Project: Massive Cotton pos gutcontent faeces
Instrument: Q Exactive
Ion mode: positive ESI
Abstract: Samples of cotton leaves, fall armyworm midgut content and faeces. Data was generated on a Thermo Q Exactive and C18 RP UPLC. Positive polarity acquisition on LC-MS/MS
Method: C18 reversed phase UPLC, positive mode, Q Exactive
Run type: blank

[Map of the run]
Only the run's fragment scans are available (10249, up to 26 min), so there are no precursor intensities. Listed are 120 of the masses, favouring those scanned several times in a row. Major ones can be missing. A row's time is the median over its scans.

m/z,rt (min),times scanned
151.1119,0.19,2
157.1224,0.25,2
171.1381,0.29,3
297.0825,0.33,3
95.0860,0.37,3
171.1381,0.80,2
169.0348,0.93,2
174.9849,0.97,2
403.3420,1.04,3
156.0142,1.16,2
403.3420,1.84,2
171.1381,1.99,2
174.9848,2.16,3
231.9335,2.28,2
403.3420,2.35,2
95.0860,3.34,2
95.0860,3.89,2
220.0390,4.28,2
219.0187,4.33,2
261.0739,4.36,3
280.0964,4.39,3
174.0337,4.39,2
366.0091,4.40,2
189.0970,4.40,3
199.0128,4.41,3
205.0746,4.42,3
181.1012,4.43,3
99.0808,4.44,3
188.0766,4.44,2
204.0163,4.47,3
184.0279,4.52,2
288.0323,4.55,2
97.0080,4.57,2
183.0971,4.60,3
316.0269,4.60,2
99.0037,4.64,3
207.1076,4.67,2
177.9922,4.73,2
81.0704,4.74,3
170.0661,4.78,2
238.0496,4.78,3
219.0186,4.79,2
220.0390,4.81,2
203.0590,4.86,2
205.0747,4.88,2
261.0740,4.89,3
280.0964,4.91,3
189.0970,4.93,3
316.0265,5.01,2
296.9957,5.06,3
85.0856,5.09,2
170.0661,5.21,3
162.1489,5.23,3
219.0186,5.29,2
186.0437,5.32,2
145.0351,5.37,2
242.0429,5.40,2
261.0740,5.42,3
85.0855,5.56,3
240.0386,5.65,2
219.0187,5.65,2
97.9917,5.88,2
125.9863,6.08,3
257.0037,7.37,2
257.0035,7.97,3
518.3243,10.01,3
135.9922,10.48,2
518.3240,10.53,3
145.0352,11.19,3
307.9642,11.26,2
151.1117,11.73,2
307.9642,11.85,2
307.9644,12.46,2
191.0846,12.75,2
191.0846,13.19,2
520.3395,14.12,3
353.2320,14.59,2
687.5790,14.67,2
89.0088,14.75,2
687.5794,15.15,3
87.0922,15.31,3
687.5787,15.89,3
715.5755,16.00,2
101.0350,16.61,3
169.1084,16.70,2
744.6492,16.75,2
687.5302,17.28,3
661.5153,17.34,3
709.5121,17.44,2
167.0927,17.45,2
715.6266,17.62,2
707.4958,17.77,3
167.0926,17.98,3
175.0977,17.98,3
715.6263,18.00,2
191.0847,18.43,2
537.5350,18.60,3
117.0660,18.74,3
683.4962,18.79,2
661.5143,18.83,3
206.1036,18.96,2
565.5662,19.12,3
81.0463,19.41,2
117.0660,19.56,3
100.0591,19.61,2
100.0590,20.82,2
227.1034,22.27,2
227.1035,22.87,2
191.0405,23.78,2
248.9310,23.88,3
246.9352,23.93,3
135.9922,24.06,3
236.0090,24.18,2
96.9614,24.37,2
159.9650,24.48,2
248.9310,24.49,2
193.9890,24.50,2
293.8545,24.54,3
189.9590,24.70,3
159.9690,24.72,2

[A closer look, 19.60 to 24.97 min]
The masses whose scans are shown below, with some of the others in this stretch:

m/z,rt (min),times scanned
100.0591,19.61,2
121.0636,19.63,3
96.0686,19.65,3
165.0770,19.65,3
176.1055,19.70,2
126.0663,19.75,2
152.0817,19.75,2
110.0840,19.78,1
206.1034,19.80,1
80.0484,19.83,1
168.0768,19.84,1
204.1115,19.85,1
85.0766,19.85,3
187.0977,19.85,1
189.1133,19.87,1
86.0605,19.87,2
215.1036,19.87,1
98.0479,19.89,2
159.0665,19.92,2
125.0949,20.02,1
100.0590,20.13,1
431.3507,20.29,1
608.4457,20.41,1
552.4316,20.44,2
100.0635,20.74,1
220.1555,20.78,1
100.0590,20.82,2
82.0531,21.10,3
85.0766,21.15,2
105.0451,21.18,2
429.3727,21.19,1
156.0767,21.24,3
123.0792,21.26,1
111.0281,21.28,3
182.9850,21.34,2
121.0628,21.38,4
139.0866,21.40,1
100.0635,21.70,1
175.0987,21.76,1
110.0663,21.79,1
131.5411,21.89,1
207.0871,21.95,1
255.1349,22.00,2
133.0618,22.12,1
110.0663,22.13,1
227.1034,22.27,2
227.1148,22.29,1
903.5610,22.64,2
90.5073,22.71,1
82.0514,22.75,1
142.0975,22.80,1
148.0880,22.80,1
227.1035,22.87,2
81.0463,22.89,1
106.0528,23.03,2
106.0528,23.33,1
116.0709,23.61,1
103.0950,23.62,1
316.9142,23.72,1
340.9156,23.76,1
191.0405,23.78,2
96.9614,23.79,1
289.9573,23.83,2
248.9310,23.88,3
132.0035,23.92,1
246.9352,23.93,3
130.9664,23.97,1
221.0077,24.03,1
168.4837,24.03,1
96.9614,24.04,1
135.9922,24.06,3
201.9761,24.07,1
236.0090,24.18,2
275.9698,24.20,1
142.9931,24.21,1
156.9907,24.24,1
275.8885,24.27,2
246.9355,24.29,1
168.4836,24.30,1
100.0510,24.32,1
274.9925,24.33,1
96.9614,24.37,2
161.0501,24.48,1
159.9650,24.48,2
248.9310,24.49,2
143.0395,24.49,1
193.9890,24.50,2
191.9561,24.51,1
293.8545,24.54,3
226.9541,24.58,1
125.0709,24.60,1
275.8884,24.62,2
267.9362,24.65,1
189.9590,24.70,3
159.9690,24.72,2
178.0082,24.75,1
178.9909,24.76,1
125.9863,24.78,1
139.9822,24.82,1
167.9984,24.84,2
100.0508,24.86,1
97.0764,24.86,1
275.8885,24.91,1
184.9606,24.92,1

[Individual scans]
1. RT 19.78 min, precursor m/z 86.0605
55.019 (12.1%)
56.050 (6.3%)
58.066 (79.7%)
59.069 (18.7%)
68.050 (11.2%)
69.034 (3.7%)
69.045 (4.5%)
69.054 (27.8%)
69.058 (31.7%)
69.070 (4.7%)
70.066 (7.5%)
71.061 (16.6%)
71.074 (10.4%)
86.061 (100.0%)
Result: C4H8NO+; most likely C4H7NO as [M+H]+. No structure assigned. Estimated probability 0.80.
Peaks: 55.019 = C3H3O+ (CH5N lost); 56.050 = C3H6N+ (CH2O lost); 58.066 = C3H8N+ (CO lost); 68.050 = C4H6N+ (H2O lost); 69.034 = C4H5O+ (NH3 lost); 86.061 = C4H8NO+ precursor

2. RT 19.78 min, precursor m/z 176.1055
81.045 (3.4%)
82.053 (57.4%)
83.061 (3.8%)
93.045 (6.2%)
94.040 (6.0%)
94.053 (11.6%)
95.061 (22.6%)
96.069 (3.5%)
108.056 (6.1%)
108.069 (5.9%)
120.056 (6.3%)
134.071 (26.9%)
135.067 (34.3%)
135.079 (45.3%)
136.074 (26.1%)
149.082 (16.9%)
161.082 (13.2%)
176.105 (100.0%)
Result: By mass alone: 134.071 C7H8N3+, 120.056 C6H6N3+, 83.061 C4H7N2+.

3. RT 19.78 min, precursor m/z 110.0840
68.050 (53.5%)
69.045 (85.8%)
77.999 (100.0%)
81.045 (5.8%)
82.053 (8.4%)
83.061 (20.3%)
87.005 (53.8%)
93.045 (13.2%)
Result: By mass alone: 83.061 C4H7N2+, 81.045 C4H5N2+, 69.045 C3H5N2+, 68.050 C4H6N+.

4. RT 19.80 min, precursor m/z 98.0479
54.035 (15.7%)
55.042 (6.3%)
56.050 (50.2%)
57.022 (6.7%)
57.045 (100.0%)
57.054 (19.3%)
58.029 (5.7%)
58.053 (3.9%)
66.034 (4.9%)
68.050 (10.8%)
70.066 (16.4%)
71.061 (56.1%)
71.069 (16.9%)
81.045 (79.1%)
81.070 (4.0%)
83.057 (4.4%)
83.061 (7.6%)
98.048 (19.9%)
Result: By mass alone: 81.045 C4H5N2+, 68.050 C4H6N+, 58.029 C2H4NO+, 57.045 C2H5N2+, 56.050 C3H6N+, 54.035 C3H4N+.

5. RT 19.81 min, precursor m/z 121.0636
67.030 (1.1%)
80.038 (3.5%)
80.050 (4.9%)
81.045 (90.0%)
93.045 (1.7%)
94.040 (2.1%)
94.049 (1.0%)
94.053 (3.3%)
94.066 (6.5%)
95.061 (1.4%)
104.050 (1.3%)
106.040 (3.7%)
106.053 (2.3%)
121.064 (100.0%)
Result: By mass alone: 81.045 C4H5N2+, 80.050 C5H6N+.

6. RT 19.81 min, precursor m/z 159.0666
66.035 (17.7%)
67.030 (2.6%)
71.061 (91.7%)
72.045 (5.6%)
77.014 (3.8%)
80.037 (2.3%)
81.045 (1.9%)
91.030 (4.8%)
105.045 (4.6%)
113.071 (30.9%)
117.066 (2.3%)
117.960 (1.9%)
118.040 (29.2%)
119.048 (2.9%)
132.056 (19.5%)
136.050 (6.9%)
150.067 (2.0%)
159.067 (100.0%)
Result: Composition C8H7N4+; not identified further.

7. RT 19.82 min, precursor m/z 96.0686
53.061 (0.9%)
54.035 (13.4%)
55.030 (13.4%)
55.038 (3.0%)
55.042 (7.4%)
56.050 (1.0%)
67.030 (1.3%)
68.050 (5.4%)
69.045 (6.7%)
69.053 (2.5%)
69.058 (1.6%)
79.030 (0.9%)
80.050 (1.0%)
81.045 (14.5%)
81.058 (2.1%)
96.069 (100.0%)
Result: Precursor loses HCN to 69.058. By mass alone: 81.045 C4H5N2+, 80.050 C5H6N+, 69.045 C3H5N2+, 68.050 C4H6N+, 67.030 C3H3N2+, 56.050 C3H6N+, 55.030 C2H3N2+, 54.035 C3H4N+.

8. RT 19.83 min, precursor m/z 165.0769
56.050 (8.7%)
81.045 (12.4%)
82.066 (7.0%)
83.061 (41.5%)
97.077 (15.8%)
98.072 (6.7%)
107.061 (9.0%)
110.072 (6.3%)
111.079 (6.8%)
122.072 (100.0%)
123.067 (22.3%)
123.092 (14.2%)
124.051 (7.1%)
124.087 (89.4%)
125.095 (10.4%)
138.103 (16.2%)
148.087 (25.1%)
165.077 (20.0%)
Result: C7H9N4O+; most likely C7H8N4O as [M+H]+. No structure assigned. Estimated probability 0.88.
Peaks: 56.050 = C3H6N+; 81.045 = C4H5N2+ (C3H4N2O lost); 82.066 = C5H8N+ (C2HN3O lost); 83.061 = C4H7N2+ (C3H2N2O lost); 97.077 = C5H9N2+ (C2N2O lost); 98.072 = C4H8N3+ (C3HNO lost); 107.061 = C6H7N2+ (CH2N2O lost); 110.072 = C5H8N3+ (C2HNO lost); 122.072 = C6H8N3+ (HNCO lost); 123.067 = C5H7N4+ (C2H2O lost); 124.051 = C5H6N3O+ (C2H3N lost); 165.077 = C7H9N4O+ precursor

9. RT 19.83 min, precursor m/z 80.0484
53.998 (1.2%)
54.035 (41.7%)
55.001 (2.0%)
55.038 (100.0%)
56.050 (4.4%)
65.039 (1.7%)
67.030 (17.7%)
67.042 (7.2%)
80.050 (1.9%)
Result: By mass alone: 54.035 C3H4N+.

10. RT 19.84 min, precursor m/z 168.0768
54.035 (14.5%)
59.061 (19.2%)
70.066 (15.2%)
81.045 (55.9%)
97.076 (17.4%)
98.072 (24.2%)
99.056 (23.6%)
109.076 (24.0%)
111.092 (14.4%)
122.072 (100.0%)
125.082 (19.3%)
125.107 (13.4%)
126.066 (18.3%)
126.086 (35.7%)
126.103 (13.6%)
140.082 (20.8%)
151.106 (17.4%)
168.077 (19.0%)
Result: C7H10N3O2+; most likely C7H9N3O2 as [M+H]+. No structure assigned. Estimated probability 0.73.
Ranked candidates for C7H9N3O2 [M+H]+: 2-(4-amino-2-methylpyrimidin-5-yl)acetic acid, Cc1ncc(CC(=O)O)c(N)n1, p=17%; Spinacine, O=C(O)C1Cc2[nH]cnc2CN1, p=5%; none of these, p=78%
Peaks: 54.035 = C3H4N+; 59.061 = C2H7N2+; 70.066 = C4H8N+ (C3H2N2O2 lost); 81.045 = C4H5N2+ (C3H5NO2 lost); 97.076 = C5H9N2+ (C2HNO2 lost); 98.072 = C4H8N3+ (C3H2O2 lost); 99.056 = C4H7N2O+ (C3H3NO lost); 109.076 = C6H9N2+ (CHNO2 lost); 122.072 = C6H8N3+ (CH2O2 lost); 126.066 = C5H8N3O+ (C2H2O lost); 140.082 = C6H10N3O+ (CO lost); 168.077 = C7H10N3O2+ precursor

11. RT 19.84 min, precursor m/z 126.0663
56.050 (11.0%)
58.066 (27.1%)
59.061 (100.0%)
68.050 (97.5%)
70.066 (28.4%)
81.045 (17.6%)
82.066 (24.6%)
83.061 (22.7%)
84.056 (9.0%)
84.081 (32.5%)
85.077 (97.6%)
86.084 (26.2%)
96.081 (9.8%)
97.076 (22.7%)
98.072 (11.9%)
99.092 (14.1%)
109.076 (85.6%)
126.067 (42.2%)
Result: C5H8N3O+; most likely C5H7N3O as [M+H]+. No structure assigned. Estimated probability 0.79.
Peaks: 56.050 = C3H6N+ (C2H2N2O lost); 58.066 = C3H8N+ (C2N2O lost); 59.061 = C2H7N2+ (C3HNO lost); 68.050 = C4H6N+ (CH2N2O lost); 70.066 = C4H8N+ (CN2O lost); 81.045 = C4H5N2+ (CH3NO lost); 83.061 = C4H7N2+ (HNCO lost); 84.056 = C3H6N3+ (C2H2O lost); 98.072 = C4H8N3+ (CO lost); 126.067 = C5H8N3O+ precursor

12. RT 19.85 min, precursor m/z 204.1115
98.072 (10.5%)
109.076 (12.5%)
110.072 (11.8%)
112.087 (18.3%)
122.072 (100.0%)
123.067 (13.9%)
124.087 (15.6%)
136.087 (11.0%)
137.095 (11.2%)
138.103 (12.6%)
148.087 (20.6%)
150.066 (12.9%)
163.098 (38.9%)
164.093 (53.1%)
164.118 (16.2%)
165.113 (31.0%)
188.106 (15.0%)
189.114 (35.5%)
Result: By mass alone: 164.118 C9H14N3+, 148.087 C8H10N3+, 138.103 C7H12N3+, 136.087 C7H10N3+, 124.087 C6H10N3+, 122.072 C6H8N3+, 112.087 C5H10N3+, 110.072 C5H8N3+, 109.076 C6H9N2+, 98.072 C4H8N3+.

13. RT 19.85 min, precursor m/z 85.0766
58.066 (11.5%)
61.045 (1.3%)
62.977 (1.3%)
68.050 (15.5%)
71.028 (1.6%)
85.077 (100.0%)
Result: Precursor loses NH3 to 68.050, HCN to 58.066. Candidate ion formulas, none certain: C4H9N2+, score 0.72. Top candidate: [M+H]+ of C4H8N2. Assuming C4H9N2+: fragments: 68.050 C4H6N+, 58.066 C3H8N+.

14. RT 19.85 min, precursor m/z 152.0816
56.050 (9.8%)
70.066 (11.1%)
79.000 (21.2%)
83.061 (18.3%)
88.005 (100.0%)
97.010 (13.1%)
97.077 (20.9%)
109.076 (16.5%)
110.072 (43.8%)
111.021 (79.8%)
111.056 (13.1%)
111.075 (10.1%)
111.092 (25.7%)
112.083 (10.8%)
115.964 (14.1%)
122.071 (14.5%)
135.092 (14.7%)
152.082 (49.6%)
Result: Composition C7H10N3O+; not identified further. A better scan would help confirm this.

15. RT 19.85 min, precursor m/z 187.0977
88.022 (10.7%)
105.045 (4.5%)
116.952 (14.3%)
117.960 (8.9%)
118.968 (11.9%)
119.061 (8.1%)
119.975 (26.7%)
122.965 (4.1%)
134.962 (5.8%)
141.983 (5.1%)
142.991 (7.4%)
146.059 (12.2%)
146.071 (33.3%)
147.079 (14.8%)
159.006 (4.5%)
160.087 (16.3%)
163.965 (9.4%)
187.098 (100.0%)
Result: Best ion formula, uncertain: C10H11N4+.

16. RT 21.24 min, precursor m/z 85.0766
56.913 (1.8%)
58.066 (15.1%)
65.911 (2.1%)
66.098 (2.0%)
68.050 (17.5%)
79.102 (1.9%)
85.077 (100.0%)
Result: Precursor loses NH3 to 68.050, HCN to 58.066. Candidate ion formulas, none certain: C4H9N2+, score 0.79. Top candidate: [M+H]+ of C4H8N2. Assuming C4H9N2+: assigned ions: 68.050 C4H6N+, 58.066 C3H8N+.

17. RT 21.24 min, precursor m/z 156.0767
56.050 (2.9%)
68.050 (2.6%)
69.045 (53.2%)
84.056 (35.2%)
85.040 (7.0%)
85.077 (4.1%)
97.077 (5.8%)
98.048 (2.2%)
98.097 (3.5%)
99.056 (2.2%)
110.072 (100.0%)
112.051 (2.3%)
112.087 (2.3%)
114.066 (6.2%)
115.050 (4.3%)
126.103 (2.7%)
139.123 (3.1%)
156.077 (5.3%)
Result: C6H10N3O2+; most likely C6H9N3O2 as [M+H]+. No structure assigned. Estimated probability 0.88.
Ranked candidates for C6H9N3O2 [M+H]+: histidine, NC(Cc1c[nH]cn1)C(=O)O, p=14%; 3-(1-Pyrazolyl)-alanine, NC(Cn1cccn1)C(=O)O, p=7%; 2-(pyrazol-1-ylamino)propanoic acid, CC(Nn1cccn1)C(=O)O, p=7%; none of these, p=72%
Peaks: 69.045 = C3H5N2+ (C3H5NO2 lost); 84.056 = C3H6N3+ (C3H4O2 lost); 85.040 = C3H5N2O+ (C3H5NO lost); 85.077 = C4H9N2+ (C2HNO2 lost); 97.077 = C5H9N2+ (CHNO2 lost); 110.072 = C5H8N3+ (CH2O2 lost); 114.066 = C4H8N3O+ (C2H2O lost); 115.050 = C4H7N2O2+ (C2H3N lost); 156.077 = C6H10N3O2+ precursor

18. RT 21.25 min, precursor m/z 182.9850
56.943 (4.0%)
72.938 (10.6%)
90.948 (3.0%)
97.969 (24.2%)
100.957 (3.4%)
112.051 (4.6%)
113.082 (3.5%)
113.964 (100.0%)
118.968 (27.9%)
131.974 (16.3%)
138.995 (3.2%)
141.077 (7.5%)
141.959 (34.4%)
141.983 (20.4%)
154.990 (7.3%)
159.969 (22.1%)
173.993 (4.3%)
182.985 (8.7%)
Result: Likely iron adduct ion: FeC5H7N2O2+. Estimated probability 0.93.

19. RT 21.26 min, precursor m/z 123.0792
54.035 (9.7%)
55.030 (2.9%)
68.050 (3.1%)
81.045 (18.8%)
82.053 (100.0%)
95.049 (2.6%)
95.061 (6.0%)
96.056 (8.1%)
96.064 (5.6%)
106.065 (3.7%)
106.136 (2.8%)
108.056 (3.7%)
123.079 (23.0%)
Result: By mass alone: 96.056 C4H6N3+, 95.061 C5H7N2+, 81.045 C4H5N2+, 54.035 C3H4N+.

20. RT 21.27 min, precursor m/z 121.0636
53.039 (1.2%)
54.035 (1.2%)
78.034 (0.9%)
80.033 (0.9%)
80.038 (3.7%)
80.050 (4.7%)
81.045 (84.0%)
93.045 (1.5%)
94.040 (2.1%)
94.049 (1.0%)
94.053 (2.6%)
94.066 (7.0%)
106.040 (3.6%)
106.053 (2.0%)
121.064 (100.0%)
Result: By mass alone: 81.045 C4H5N2+, 80.050 C5H6N+.

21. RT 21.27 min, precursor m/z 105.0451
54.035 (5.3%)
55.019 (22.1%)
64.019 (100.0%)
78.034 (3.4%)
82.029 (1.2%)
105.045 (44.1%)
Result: Best ion formula, uncertain: C6H5N2+. May be an in-source fragment. Estimated probability 0.89.
Peaks: 64.019 = C4H2N+ (C2H3N lost); 105.045 = C6H5N2+ precursor

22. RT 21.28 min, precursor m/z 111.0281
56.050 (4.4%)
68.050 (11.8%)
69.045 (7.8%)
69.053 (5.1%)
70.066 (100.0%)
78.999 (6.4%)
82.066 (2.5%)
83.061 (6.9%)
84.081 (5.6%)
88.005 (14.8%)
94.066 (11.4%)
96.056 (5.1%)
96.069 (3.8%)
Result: No confident match or formula.

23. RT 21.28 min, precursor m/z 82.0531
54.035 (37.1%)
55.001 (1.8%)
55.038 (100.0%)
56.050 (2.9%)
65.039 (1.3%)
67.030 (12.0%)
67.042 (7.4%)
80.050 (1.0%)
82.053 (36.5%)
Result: By mass alone: 67.030 C3H3N2+, 54.035 C3H4N+.

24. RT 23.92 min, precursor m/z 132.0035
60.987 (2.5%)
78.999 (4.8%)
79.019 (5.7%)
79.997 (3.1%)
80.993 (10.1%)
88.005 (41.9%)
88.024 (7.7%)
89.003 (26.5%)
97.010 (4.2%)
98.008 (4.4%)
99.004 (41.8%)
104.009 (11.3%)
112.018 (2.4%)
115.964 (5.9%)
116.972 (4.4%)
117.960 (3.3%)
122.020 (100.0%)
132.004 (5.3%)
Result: Precursor loses CO to 104.009.

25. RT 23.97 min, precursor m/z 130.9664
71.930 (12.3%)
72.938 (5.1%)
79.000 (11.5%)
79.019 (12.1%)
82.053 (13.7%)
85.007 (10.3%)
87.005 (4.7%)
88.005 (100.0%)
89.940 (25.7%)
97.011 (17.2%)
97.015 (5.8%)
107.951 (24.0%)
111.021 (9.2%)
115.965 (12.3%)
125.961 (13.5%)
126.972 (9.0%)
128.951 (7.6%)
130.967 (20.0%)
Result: Likely inorganic or metal-containing ion. Estimated probability 0.80.

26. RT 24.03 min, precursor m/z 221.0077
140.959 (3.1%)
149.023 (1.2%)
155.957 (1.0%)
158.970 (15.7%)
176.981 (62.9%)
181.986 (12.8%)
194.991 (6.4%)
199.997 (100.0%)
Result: Likely inorganic or metal-containing ion. Estimated probability 0.80.

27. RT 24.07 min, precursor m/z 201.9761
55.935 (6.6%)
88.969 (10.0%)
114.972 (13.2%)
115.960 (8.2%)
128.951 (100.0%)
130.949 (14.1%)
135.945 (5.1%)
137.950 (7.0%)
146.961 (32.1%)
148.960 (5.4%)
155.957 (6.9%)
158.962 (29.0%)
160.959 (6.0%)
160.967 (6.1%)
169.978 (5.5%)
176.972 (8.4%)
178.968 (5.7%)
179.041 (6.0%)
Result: Likely inorganic or metal-containing ion. Estimated probability 0.80.

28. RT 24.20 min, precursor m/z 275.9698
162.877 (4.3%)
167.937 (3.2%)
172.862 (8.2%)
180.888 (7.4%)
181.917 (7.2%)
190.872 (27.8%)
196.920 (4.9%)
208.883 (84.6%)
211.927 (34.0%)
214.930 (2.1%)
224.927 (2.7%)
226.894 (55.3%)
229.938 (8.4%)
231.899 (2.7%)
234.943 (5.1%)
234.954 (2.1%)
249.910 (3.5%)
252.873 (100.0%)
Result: Likely inorganic or metal-containing ion. Estimated probability 0.80.

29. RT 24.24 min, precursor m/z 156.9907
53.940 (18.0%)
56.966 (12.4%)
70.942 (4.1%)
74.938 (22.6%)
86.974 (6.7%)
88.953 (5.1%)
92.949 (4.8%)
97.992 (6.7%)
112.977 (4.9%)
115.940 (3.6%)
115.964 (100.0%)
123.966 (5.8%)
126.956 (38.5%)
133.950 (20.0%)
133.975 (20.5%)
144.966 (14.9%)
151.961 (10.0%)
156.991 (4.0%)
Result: Likely inorganic or metal-containing ion. Estimated probability 0.80.

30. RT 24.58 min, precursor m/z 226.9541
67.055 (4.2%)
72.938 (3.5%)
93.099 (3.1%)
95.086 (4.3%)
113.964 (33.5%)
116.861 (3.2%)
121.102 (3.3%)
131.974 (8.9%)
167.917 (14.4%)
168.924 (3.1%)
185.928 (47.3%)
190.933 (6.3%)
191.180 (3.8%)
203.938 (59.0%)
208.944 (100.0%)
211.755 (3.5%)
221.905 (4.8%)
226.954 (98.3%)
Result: Likely salt cluster ion. Estimated probability 0.80.

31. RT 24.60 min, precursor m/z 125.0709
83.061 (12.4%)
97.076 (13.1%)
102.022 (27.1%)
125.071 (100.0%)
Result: C6H9N2O+; most likely C6H8N2O as [M+H]+. No structure assigned.

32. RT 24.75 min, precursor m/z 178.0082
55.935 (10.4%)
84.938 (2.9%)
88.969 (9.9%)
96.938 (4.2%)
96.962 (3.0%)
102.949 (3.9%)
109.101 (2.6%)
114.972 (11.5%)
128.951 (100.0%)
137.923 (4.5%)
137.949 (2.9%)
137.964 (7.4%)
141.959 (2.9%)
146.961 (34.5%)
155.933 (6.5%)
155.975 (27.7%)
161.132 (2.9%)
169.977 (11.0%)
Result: Likely inorganic or metal-containing ion. Estimated probability 0.80.

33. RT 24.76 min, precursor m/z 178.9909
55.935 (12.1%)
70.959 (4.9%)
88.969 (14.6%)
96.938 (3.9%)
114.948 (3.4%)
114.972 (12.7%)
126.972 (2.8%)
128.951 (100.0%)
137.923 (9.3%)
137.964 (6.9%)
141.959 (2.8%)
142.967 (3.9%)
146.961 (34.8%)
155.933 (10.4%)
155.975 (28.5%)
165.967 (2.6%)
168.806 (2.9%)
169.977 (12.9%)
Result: Likely inorganic or metal-containing ion. Estimated probability 0.80.

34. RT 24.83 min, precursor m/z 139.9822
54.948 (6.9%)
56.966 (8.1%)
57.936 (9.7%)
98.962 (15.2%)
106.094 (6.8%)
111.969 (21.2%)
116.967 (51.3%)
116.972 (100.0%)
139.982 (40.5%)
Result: Likely inorganic or metal-containing ion. Estimated probability 0.80.

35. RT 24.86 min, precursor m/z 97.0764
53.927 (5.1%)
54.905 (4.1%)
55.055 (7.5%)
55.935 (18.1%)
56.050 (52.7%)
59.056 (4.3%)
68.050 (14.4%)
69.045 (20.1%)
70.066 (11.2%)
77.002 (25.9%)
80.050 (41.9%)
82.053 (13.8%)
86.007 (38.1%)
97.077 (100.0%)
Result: Best ion formula, uncertain: C5H9N2+. The call may need more than this one scan. Estimated probability 0.75.
Peaks: 55.055 = C4H7+ (CH2N2 lost); 56.050 = C3H6N+ (C2H3N lost); 68.050 = C4H6N+ (CH3N lost); 69.045 = C3H5N2+ (C2H4 lost); 70.066 = C4H8N+ (HCN lost); 80.050 = C5H6N+ (NH3 lost); 97.077 = C5H9N2+ precursor

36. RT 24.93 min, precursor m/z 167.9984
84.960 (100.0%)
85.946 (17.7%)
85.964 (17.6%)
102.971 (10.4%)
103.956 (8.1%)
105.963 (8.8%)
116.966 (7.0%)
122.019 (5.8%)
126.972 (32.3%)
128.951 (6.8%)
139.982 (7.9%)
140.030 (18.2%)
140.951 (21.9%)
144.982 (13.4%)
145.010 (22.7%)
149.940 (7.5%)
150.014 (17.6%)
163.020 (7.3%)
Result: Likely inorganic or metal-containing ion. Estimated probability 0.80.

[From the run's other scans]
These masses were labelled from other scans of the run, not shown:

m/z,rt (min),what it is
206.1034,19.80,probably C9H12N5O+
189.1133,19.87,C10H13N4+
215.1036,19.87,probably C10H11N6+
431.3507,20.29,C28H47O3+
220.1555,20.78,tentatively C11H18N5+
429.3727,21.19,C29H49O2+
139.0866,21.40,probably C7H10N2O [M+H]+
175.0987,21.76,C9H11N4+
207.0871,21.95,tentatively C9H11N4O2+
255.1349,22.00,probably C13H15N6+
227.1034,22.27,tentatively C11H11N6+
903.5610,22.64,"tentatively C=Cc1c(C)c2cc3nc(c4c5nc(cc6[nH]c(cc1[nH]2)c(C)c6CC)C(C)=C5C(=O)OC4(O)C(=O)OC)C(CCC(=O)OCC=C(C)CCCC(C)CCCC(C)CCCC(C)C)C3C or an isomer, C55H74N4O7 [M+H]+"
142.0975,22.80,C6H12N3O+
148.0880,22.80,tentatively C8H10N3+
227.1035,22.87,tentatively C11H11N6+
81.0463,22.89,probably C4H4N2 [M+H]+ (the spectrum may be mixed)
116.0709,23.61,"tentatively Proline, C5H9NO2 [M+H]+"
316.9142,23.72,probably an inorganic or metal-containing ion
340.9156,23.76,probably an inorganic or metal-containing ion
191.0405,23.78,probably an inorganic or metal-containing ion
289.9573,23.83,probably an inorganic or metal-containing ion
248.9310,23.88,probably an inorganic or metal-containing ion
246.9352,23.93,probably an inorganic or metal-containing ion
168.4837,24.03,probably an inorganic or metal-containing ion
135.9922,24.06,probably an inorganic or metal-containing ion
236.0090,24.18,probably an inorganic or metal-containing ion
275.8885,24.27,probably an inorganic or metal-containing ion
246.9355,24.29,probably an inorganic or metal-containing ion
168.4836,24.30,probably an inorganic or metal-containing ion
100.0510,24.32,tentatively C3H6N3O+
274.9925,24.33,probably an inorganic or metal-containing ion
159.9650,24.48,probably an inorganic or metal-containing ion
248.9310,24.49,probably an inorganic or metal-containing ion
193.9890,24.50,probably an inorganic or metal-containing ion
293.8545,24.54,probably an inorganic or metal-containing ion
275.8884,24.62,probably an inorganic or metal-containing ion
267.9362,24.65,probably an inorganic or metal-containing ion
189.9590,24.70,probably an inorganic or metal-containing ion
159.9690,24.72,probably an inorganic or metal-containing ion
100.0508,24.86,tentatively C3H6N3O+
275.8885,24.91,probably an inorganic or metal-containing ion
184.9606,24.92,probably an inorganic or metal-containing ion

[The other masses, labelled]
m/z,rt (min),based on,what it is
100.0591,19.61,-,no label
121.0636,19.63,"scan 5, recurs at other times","no label (perhaps background, or a peak's tail)"
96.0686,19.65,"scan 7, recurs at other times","no label (perhaps background, or a peak's tail)"
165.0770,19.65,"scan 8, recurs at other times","probably C7H8N4O [M+H]+ (perhaps background, or a peak's tail)"
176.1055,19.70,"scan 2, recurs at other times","no label (perhaps background, or a peak's tail)"
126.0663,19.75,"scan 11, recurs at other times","probably C5H7N3O [M+H]+ (perhaps background, or a peak's tail)"
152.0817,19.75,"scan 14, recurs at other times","probably C7H10N3O+ (perhaps background, or a peak's tail)"
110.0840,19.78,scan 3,no label
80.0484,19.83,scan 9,no label
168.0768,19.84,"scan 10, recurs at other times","probably C7H9N3O2 [M+H]+ (perhaps background, or a peak's tail)"
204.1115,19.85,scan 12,no label
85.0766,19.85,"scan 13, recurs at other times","no label (perhaps background, or a peak's tail)"
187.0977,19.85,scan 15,tentatively C10H11N4+
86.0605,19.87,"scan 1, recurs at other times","probably C4H7NO [M+H]+ (perhaps background, or a peak's tail)"
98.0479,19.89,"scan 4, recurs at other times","no label (perhaps background, or a peak's tail)"
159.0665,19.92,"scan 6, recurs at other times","probably C8H7N4+ (perhaps background, or a peak's tail)"
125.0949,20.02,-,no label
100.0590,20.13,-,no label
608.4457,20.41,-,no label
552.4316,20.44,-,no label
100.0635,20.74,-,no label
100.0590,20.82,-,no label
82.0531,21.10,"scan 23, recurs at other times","no label (perhaps background, or a peak's tail)"
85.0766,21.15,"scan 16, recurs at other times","no label (perhaps background, or a peak's tail)"
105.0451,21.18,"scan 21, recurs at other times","tentatively C6H5N2+ (perhaps background, or a peak's tail)"
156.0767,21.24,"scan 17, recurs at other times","probably C6H9N3O2 [M+H]+ (perhaps background, or a peak's tail)"
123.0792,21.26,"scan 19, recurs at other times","no label (perhaps background, or a peak's tail)"
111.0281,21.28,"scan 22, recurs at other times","no label (perhaps background, or a peak's tail)"
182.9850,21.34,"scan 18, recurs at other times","probably an iron adduct ion (perhaps background, or a peak's tail)"
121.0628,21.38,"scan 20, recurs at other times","no label (perhaps background, or a peak's tail)"
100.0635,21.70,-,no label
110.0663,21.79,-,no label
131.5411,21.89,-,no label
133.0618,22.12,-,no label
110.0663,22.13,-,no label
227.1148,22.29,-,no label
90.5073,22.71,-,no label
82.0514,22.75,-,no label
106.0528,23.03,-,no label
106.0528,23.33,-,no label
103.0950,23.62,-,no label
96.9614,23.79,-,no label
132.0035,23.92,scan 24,no label
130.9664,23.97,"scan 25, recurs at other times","probably an inorganic or metal-containing ion (perhaps background, or a peak's tail)"
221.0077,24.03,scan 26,probably an inorganic or metal-containing ion
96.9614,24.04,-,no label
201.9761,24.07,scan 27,probably an inorganic or metal-containing ion
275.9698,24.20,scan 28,probably an inorganic or metal-containing ion
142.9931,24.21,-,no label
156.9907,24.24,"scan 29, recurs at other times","probably an inorganic or metal-containing ion (perhaps background, or a peak's tail)"
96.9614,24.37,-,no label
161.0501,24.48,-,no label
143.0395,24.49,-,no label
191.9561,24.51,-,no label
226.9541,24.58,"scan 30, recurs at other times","probably a salt cluster ion (perhaps background, or a peak's tail)"
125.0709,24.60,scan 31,probably C6H8N2O [M+H]+
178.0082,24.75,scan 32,probably an inorganic or metal-containing ion
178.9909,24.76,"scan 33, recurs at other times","probably an inorganic or metal-containing ion (perhaps background, or a peak's tail)"
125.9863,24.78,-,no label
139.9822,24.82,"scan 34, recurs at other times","probably an inorganic or metal-containing ion (perhaps background, or a peak's tail)"
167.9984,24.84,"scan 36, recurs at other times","probably an inorganic or metal-containing ion (perhaps background, or a peak's tail)"
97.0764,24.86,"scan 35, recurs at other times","tentatively C5H9N2+ (perhaps background, or a peak's tail)"